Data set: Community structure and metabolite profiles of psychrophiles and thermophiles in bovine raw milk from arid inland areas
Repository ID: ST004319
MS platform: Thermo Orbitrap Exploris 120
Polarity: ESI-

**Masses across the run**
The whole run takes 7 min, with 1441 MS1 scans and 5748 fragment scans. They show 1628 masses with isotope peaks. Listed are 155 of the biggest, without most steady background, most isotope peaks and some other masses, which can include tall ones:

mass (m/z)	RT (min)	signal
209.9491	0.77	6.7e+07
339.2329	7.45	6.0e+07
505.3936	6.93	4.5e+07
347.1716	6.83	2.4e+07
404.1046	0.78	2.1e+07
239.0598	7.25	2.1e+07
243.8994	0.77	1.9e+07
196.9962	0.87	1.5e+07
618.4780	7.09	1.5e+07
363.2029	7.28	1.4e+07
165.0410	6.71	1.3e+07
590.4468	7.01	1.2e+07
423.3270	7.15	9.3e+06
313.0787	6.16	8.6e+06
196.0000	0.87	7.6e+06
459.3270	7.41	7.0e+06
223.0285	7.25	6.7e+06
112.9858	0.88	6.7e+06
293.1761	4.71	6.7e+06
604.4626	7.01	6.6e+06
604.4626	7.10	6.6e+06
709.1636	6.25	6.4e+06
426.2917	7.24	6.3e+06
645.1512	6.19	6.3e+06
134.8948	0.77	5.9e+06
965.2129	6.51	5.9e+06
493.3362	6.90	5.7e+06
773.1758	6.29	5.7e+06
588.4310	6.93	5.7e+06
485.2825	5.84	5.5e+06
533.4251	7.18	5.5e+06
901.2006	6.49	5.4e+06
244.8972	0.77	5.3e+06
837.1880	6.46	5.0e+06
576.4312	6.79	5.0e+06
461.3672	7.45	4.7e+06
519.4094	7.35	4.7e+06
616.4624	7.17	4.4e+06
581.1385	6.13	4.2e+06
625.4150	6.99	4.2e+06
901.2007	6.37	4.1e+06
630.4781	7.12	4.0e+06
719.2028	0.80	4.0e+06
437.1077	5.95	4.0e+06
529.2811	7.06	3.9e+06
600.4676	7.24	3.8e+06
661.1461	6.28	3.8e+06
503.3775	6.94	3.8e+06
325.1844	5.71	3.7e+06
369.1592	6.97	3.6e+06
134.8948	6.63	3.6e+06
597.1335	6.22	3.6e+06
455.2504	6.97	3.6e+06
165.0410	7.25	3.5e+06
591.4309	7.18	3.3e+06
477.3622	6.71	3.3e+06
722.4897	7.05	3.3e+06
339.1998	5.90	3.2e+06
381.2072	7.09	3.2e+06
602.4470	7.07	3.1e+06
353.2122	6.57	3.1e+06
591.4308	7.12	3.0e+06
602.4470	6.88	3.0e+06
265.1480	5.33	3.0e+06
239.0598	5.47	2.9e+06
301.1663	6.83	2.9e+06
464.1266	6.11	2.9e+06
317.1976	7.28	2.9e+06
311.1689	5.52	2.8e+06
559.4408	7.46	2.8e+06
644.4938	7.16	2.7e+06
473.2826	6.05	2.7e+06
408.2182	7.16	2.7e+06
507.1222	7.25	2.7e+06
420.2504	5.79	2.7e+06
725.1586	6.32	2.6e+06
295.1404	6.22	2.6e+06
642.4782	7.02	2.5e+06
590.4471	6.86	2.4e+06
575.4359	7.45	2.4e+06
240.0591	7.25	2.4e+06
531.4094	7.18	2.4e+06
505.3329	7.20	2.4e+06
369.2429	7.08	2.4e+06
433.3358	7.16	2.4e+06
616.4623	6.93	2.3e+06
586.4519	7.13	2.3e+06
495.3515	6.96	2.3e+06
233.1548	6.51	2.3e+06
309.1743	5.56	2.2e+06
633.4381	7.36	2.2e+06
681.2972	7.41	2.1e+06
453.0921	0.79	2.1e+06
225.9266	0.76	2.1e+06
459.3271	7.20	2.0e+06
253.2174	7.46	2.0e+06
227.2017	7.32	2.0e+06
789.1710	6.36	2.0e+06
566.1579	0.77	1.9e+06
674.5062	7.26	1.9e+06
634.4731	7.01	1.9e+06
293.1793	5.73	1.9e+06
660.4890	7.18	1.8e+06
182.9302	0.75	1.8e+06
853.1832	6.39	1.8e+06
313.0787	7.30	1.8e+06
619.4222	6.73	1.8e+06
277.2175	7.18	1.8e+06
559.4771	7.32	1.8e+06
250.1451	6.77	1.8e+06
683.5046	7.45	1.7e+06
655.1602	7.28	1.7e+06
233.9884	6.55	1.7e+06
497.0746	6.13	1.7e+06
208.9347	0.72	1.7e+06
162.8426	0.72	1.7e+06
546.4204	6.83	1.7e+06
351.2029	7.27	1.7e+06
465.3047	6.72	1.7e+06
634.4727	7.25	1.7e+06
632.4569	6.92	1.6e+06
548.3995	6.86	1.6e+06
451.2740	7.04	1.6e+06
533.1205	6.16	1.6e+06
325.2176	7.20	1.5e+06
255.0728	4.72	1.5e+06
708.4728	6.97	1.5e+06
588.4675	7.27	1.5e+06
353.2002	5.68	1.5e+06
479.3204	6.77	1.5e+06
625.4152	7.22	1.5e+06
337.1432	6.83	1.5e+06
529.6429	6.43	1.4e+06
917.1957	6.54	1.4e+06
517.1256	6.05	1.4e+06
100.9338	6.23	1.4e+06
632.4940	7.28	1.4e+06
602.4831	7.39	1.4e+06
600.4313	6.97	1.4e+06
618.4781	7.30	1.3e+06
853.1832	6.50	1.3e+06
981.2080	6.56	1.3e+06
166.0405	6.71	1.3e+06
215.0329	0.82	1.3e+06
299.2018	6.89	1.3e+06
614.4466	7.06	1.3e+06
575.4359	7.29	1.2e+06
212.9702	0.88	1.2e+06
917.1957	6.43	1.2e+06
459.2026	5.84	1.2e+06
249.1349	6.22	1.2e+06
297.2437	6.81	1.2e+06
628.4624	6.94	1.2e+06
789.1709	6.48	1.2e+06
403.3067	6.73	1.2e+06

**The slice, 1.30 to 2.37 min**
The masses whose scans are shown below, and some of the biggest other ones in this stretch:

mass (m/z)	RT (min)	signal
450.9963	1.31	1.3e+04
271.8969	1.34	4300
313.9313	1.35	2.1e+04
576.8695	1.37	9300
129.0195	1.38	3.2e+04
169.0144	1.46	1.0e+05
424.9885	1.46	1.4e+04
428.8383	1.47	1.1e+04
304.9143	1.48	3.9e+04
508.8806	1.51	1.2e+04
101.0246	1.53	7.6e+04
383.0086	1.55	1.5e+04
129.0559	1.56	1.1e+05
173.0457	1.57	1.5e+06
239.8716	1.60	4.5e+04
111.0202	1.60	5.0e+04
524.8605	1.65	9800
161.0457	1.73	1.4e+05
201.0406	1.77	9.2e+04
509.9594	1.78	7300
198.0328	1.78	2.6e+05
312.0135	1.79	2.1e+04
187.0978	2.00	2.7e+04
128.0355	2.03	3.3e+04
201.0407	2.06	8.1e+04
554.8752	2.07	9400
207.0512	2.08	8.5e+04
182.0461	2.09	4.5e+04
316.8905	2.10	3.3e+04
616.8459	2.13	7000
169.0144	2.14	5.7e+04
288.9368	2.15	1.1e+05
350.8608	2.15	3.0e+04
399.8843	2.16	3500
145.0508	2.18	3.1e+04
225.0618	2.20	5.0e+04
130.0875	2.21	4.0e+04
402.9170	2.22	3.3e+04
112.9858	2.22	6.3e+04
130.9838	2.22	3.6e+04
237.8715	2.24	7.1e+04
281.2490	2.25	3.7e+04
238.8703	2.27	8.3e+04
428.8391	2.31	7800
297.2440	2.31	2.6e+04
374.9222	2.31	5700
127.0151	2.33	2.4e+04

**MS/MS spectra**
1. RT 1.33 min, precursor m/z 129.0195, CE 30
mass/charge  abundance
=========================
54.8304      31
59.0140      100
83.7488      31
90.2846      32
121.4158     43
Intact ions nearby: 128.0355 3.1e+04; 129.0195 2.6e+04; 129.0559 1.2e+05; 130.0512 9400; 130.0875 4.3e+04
Ion formula C5H5O4-; adduct and structure open. A better scan would help confirm this. The spectrum may be mixed.

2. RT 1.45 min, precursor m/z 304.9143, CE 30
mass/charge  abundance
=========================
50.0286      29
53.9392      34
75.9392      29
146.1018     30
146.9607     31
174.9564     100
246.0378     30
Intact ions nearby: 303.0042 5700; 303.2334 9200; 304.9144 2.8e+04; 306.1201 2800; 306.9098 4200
Reads as inorganic or metal-containing ion. Confidence 0.65.

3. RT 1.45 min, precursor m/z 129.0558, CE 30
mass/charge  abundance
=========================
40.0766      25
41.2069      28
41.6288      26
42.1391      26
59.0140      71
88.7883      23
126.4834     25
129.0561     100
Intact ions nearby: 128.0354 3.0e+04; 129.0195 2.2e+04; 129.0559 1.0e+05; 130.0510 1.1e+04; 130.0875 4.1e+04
Ion formula C6H9O3-; adduct and structure open. A better scan would help confirm this.

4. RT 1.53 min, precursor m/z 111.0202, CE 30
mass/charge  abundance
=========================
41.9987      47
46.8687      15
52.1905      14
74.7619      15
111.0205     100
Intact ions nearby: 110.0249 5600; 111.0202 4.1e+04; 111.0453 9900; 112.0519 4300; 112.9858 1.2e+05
Ion formula C4H3N2O2-; adduct and structure open. A better scan would help confirm this. Confidence 0.98.
Possible structures for C4H4N2O2 [M-H]- (probability): 0.10 Uracil, O=c1cc[nH]c(=O)[nH]1; 0.90 not listed
Peak assignments: 111.0205 C4H3N2O2- (precursor); 41.9987 CNO-

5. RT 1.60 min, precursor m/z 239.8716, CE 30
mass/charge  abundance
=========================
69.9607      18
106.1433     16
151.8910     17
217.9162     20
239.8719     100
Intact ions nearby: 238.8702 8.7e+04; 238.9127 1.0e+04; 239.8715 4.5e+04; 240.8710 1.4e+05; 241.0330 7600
Reads as inorganic or metal-containing ion. Confidence 0.65.

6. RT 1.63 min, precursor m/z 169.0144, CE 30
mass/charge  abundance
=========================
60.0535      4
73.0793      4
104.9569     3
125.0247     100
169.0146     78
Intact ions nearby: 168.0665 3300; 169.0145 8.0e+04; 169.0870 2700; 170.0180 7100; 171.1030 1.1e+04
Ion formula C7H5O5-; adduct and structure open. Confidence 1.00.
Peak assignments: 169.0146 C7H5O5- (precursor); 125.0247 C6H5O3-

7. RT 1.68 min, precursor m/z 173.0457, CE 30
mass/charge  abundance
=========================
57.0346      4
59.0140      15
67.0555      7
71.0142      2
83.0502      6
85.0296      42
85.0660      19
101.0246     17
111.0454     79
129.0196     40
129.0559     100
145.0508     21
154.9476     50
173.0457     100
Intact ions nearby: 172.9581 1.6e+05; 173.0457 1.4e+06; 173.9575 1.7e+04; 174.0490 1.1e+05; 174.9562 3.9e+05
Ion C7H9O5-, likely [M-H]- of C7H10O5; structure open. Confidence 0.99.
Possible structures for C7H10O5 [M-H]- (probability): 0.30 2-Oxoheptanedioic acid, O=C(O)CCCCC(=O)C(=O)O; 0.05 C=C(C(=O)O)C(O)CCC(=O)O (in silico); 0.04 2-(2-oxoethyl)pentanedioic acid, O=CCC(CCC(=O)O)C(=O)O; 0.03 O=C(O)CCC1OC(=O)CC1O (in silico); 0.58 not listed
Peak assignments: 173.0457 C7H9O5- (precursor); 145.0508 C6H9O4-; 129.0559 C6H9O3-; 129.0196 C5H5O4-; 111.0454 C6H7O2-; 101.0246 C4H5O3-; 85.0660 C5H9O-; 85.0296 C4H5O2-; 83.0502 C5H7O-; 67.0555 C5H7-; 59.0140 C2H3O2-

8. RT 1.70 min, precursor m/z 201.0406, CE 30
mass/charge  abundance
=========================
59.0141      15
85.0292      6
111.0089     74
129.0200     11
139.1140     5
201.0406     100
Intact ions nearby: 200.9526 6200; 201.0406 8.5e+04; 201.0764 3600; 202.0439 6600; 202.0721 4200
Ion formula C8H9O6-; adduct and structure open. Confidence 0.99.
Possible structures for C8H10O6 [M-H]- (probability): 0.17 3-ethoxycarbonylpent-2-enedioic acid, CCOC(=O)C(=CC(=O)O)CC(=O)O; 0.83 not listed
Peak assignments: 201.0406 C8H9O6- (precursor); 129.0200 C5H5O4-; 111.0089 C5H3O3-; 85.0292 C4H5O2-; 59.0141 C2H3O2-

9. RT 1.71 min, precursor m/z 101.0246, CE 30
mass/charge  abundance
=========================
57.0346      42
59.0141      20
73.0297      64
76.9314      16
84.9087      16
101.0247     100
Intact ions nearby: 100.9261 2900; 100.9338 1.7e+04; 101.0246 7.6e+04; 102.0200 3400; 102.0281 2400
Ion formula C4H5O3-; adduct and structure open. Confidence 1.00.
Peak assignments: 101.0247 C4H5O3- (precursor); 73.0297 C3H5O2-; 59.0141 C2H3O2-; 57.0346 C3H5O-

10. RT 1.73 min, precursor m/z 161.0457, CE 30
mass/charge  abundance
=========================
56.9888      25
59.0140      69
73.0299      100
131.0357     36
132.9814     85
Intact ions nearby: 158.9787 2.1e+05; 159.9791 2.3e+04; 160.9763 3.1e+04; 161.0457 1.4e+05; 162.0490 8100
Ion formula C6H9O5-; adduct and structure open. Confidence 0.99.
Possible structures for C6H10O5 [M-H]- (probability): 0.13 1,3,4-trihydroxyhexane-2,5-dione, CC(=O)C(O)C(O)C(=O)CO; 0.07 2,3,5-trihydroxy-6-methyloxan-4-one, CC1OC(O)C(O)C(=O)C1O (in silico); 0.80 not listed
Peak assignments: 131.0357 C5H7O4-; 73.0299 C3H5O2-; 59.0140 C2H3O2-

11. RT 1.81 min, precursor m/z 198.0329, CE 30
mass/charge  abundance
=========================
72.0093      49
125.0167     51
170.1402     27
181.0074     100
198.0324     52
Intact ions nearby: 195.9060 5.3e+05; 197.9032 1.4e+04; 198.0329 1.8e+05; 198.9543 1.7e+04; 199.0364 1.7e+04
Ion formula C9H9ClNO2-; adduct and structure open. Confidence 1.00. Likely class: Carboxylic acids and derivatives.
Peak assignments: 198.0324 C9H9ClNO2- (precursor); 181.0074 C9H6ClO2-; 125.0167 C7H6Cl-; 72.0093 C2H2NO2-

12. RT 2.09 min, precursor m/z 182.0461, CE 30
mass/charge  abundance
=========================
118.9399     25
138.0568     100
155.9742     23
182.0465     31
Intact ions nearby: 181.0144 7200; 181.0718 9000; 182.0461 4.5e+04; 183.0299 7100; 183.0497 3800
Ion C8H8NO4-, likely [M-H]- of C8H9NO4; structure open. Confidence 0.97.
Peak assignments: 182.0465 C8H8NO4- (precursor); 138.0568 C7H8NO2-

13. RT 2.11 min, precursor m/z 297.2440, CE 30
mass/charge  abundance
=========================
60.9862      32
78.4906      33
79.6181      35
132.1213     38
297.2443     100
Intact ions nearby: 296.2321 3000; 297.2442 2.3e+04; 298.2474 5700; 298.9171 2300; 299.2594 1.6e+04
Ion formula C18H33O3-; adduct and structure open. A better scan would help confirm this. Much of the strong signal is not assigned to this ion.

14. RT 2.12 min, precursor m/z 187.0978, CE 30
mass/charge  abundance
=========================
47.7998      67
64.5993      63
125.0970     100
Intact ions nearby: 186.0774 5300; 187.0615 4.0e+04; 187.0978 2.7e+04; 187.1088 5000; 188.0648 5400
Ion formula C9H15O4-; adduct and structure open. A better scan would help confirm this. Much of the strong signal is not assigned to this ion. The spectrum may be mixed.

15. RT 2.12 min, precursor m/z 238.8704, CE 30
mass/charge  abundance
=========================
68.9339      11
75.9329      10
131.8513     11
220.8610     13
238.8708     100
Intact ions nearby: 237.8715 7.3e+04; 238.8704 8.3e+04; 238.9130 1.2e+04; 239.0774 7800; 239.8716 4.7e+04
Reads as inorganic or metal-containing ion. Confidence 0.65.

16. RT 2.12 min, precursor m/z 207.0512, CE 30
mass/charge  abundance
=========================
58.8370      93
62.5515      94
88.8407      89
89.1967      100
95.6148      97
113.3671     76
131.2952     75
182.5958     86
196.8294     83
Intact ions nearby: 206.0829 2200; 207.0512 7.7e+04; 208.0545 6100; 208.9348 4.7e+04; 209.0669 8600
Ion formula C7H11O7-; adduct and structure open. A better scan would help confirm this. Much of the strong signal is not assigned to this ion.

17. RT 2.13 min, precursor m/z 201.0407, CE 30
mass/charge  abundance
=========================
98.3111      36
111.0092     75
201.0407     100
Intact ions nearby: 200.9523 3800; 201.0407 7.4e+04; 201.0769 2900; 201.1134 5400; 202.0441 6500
Best ion formula, uncertain: C8H9O6-. A better scan would help confirm this. Confidence 0.89.
Possible structures for C8H10O6 [M-H]- (probability): 0.11 Ethyl aconitate, CCOC(=O)C=C(CC(=O)O)C(=O)O; 0.03 2,2-bis(methoxycarbonyl)cyclopropane-1-carboxylic acid, COC(=O)C1(C(=O)OC)CC1C(=O)O; 0.03 2-(1,2-dihydroxypropyl)-1,3-dioxepine-4,7-dione, CC(O)C(O)C1OC(=O)C=CC(=O)O1; 0.83 not listed
Peak assignments: 201.0407 C8H9O6- (precursor); 111.0092 C5H3O3-

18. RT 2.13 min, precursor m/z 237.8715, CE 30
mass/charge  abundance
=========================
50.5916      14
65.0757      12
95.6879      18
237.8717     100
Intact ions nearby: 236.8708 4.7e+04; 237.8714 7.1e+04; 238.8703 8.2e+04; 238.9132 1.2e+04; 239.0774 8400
Reads as inorganic or metal-containing ion. A better scan would help confirm this. Confidence 0.78.

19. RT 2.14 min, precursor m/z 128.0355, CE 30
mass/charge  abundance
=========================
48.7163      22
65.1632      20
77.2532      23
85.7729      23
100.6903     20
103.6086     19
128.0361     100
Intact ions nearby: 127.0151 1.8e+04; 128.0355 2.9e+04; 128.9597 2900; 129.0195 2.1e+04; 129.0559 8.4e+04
Best ion formula, uncertain: C5H6NO3-. A better scan would help confirm this. Much of the strong signal is not assigned to this ion.

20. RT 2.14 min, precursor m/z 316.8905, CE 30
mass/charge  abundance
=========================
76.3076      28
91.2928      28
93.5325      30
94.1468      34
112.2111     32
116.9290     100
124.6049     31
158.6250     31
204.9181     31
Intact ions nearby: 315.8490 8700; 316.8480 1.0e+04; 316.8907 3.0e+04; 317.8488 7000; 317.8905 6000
Reads as inorganic or metal-containing ion. A better scan would help confirm this. Confidence 0.78.

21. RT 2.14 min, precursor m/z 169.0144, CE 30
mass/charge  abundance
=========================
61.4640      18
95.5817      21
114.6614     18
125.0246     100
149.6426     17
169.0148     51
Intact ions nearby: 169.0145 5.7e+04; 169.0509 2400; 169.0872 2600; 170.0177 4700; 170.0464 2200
Ion C7H5O5-, likely [M-H]- of C7H6O5; structure open. A better scan would help confirm this. Confidence 0.89.
Peak assignments: 169.0148 C7H5O5- (precursor); 125.0246 C6H5O3-

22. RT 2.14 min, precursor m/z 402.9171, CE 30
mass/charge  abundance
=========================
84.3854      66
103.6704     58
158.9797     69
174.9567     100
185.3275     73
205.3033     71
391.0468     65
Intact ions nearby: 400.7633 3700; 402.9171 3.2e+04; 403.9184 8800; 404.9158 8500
Reads as inorganic or metal-containing ion. A better scan would help confirm this. Confidence 0.78.

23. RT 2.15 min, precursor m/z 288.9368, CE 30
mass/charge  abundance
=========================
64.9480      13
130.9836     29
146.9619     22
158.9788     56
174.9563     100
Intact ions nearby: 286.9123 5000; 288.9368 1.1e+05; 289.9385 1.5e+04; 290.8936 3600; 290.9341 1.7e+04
Reads as inorganic or metal-containing ion. Confidence 0.80.

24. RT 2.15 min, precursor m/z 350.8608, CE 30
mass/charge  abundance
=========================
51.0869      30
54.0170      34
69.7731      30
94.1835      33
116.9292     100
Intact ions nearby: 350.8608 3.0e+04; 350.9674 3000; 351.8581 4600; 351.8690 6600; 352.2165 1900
Reads as inorganic or metal-containing ion. A better scan would help confirm this. Confidence 0.78.

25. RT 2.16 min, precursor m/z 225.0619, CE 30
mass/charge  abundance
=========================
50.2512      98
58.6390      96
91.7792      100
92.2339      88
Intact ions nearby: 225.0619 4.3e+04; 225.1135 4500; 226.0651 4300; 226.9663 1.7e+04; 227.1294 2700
Ion formula C7H13O8-; adduct and structure open. A better scan would help confirm this. Much of the strong signal is not assigned to this ion.

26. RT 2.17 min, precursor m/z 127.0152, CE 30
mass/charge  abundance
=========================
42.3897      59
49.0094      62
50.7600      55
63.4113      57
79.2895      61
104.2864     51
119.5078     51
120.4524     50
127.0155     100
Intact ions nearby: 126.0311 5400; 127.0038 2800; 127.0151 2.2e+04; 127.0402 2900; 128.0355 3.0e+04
Ion formula C4H3N2O3-; adduct and structure open. A better scan would help confirm this. Much of the strong signal is not assigned to this ion.

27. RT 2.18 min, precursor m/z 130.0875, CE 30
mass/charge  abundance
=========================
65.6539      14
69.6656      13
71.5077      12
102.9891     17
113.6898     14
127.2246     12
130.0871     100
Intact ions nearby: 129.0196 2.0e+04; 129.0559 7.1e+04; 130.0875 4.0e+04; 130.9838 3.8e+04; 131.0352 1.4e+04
Ion formula C6H12NO2-; adduct and structure open. A better scan would help confirm this.

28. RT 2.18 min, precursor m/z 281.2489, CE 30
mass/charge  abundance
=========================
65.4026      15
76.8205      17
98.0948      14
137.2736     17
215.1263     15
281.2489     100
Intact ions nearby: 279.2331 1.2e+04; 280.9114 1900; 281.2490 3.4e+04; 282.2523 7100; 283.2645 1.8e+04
Ion formula C18H33O2-; adduct and structure open. A better scan would help confirm this.

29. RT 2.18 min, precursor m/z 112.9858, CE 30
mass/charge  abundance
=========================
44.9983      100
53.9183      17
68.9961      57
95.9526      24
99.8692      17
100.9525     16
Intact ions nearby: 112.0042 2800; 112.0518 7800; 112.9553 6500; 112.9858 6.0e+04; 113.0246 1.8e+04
Best ion formula, uncertain: C2F3O2-. Much of the strong signal is not assigned to this ion.

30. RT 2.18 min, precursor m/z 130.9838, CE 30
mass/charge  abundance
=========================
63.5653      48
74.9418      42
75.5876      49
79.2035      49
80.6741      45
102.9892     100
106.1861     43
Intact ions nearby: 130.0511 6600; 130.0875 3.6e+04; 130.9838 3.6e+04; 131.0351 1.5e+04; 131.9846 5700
Probably not a sample metabolite as such: magnesium adduct ion, MgC2H3O5-. A better scan would help confirm this. Confidence 0.78.

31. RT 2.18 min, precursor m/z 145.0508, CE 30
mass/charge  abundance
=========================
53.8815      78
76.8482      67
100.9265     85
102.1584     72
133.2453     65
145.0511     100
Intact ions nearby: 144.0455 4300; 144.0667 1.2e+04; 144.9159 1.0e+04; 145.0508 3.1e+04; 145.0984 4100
Ion formula C6H9O4-; adduct and structure open. A better scan would help confirm this. Much of the strong signal is not assigned to this ion.

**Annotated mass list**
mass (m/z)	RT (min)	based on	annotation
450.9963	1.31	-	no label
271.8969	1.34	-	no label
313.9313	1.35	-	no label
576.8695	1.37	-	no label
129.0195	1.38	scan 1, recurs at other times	probably C5H5O4- (the spectrum may be mixed) (perhaps background, or a peak's tail)
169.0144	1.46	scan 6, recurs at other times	C7H5O5- (perhaps background, or a peak's tail)
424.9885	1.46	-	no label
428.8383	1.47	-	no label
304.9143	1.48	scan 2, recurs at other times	probably an inorganic or metal-containing ion (perhaps background, or a peak's tail)
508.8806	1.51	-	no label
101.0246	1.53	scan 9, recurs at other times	C4H5O3- (perhaps background, or a peak's tail)
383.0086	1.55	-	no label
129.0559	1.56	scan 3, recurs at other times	probably C6H9O3- (perhaps background, or a peak's tail)
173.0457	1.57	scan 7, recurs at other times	probably C7H10O5 [M-H]- (perhaps background, or a peak's tail)
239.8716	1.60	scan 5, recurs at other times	probably an inorganic or metal-containing ion (perhaps background, or a peak's tail)
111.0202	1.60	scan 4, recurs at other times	probably C4H3N2O2- (perhaps background, or a peak's tail)
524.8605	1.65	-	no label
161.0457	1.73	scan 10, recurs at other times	C6H9O5- (perhaps background, or a peak's tail)
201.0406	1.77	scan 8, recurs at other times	C8H9O6- (perhaps background, or a peak's tail)
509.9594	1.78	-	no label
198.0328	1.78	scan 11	C9H9ClNO2-
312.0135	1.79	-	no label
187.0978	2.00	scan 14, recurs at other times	probably C9H15O4- (the spectrum may be mixed) (perhaps background, or a peak's tail)
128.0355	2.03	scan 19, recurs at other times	tentatively C5H6NO3- (the spectrum may be mixed) (perhaps background, or a peak's tail)
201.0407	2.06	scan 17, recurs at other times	tentatively C8H9O6- (perhaps background, or a peak's tail)
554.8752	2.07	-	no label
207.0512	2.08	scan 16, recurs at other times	probably C7H11O7- (the spectrum may be mixed) (perhaps background, or a peak's tail)
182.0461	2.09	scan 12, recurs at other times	probably C8H9NO4 [M-H]- (perhaps background, or a peak's tail)
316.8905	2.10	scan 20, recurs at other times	probably an inorganic or metal-containing ion (perhaps background, or a peak's tail)
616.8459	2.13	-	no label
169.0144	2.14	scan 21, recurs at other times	probably C7H6O5 [M-H]- (perhaps background, or a peak's tail)
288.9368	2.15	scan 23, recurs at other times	probably an inorganic or metal-containing ion (perhaps background, or a peak's tail)
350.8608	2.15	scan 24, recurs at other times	probably an inorganic or metal-containing ion (perhaps background, or a peak's tail)
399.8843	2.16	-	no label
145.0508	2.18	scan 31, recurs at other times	probably C6H9O4- (the spectrum may be mixed) (perhaps background, or a peak's tail)
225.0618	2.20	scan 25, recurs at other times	probably C7H13O8- (the spectrum may be mixed) (perhaps background, or a peak's tail)
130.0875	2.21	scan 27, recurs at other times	probably C6H12NO2- (perhaps background, or a peak's tail)
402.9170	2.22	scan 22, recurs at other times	probably an inorganic or metal-containing ion (perhaps background, or a peak's tail)
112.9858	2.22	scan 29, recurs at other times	tentatively C2F3O2- (the spectrum may be mixed) (perhaps background, or a peak's tail)
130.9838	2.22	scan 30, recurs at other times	probably a magnesium adduct ion (perhaps background, or a peak's tail)
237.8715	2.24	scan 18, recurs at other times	probably an inorganic or metal-containing ion (perhaps background, or a peak's tail)
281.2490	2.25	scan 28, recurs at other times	probably C18H33O2- (perhaps background, or a peak's tail)
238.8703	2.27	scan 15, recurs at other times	probably an inorganic or metal-containing ion (perhaps background, or a peak's tail)
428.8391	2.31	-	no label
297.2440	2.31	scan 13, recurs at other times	probably C18H33O3- (the spectrum may be mixed) (perhaps background, or a peak's tail)
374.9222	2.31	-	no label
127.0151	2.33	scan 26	probably C4H3N2O3- (the spectrum may be mixed)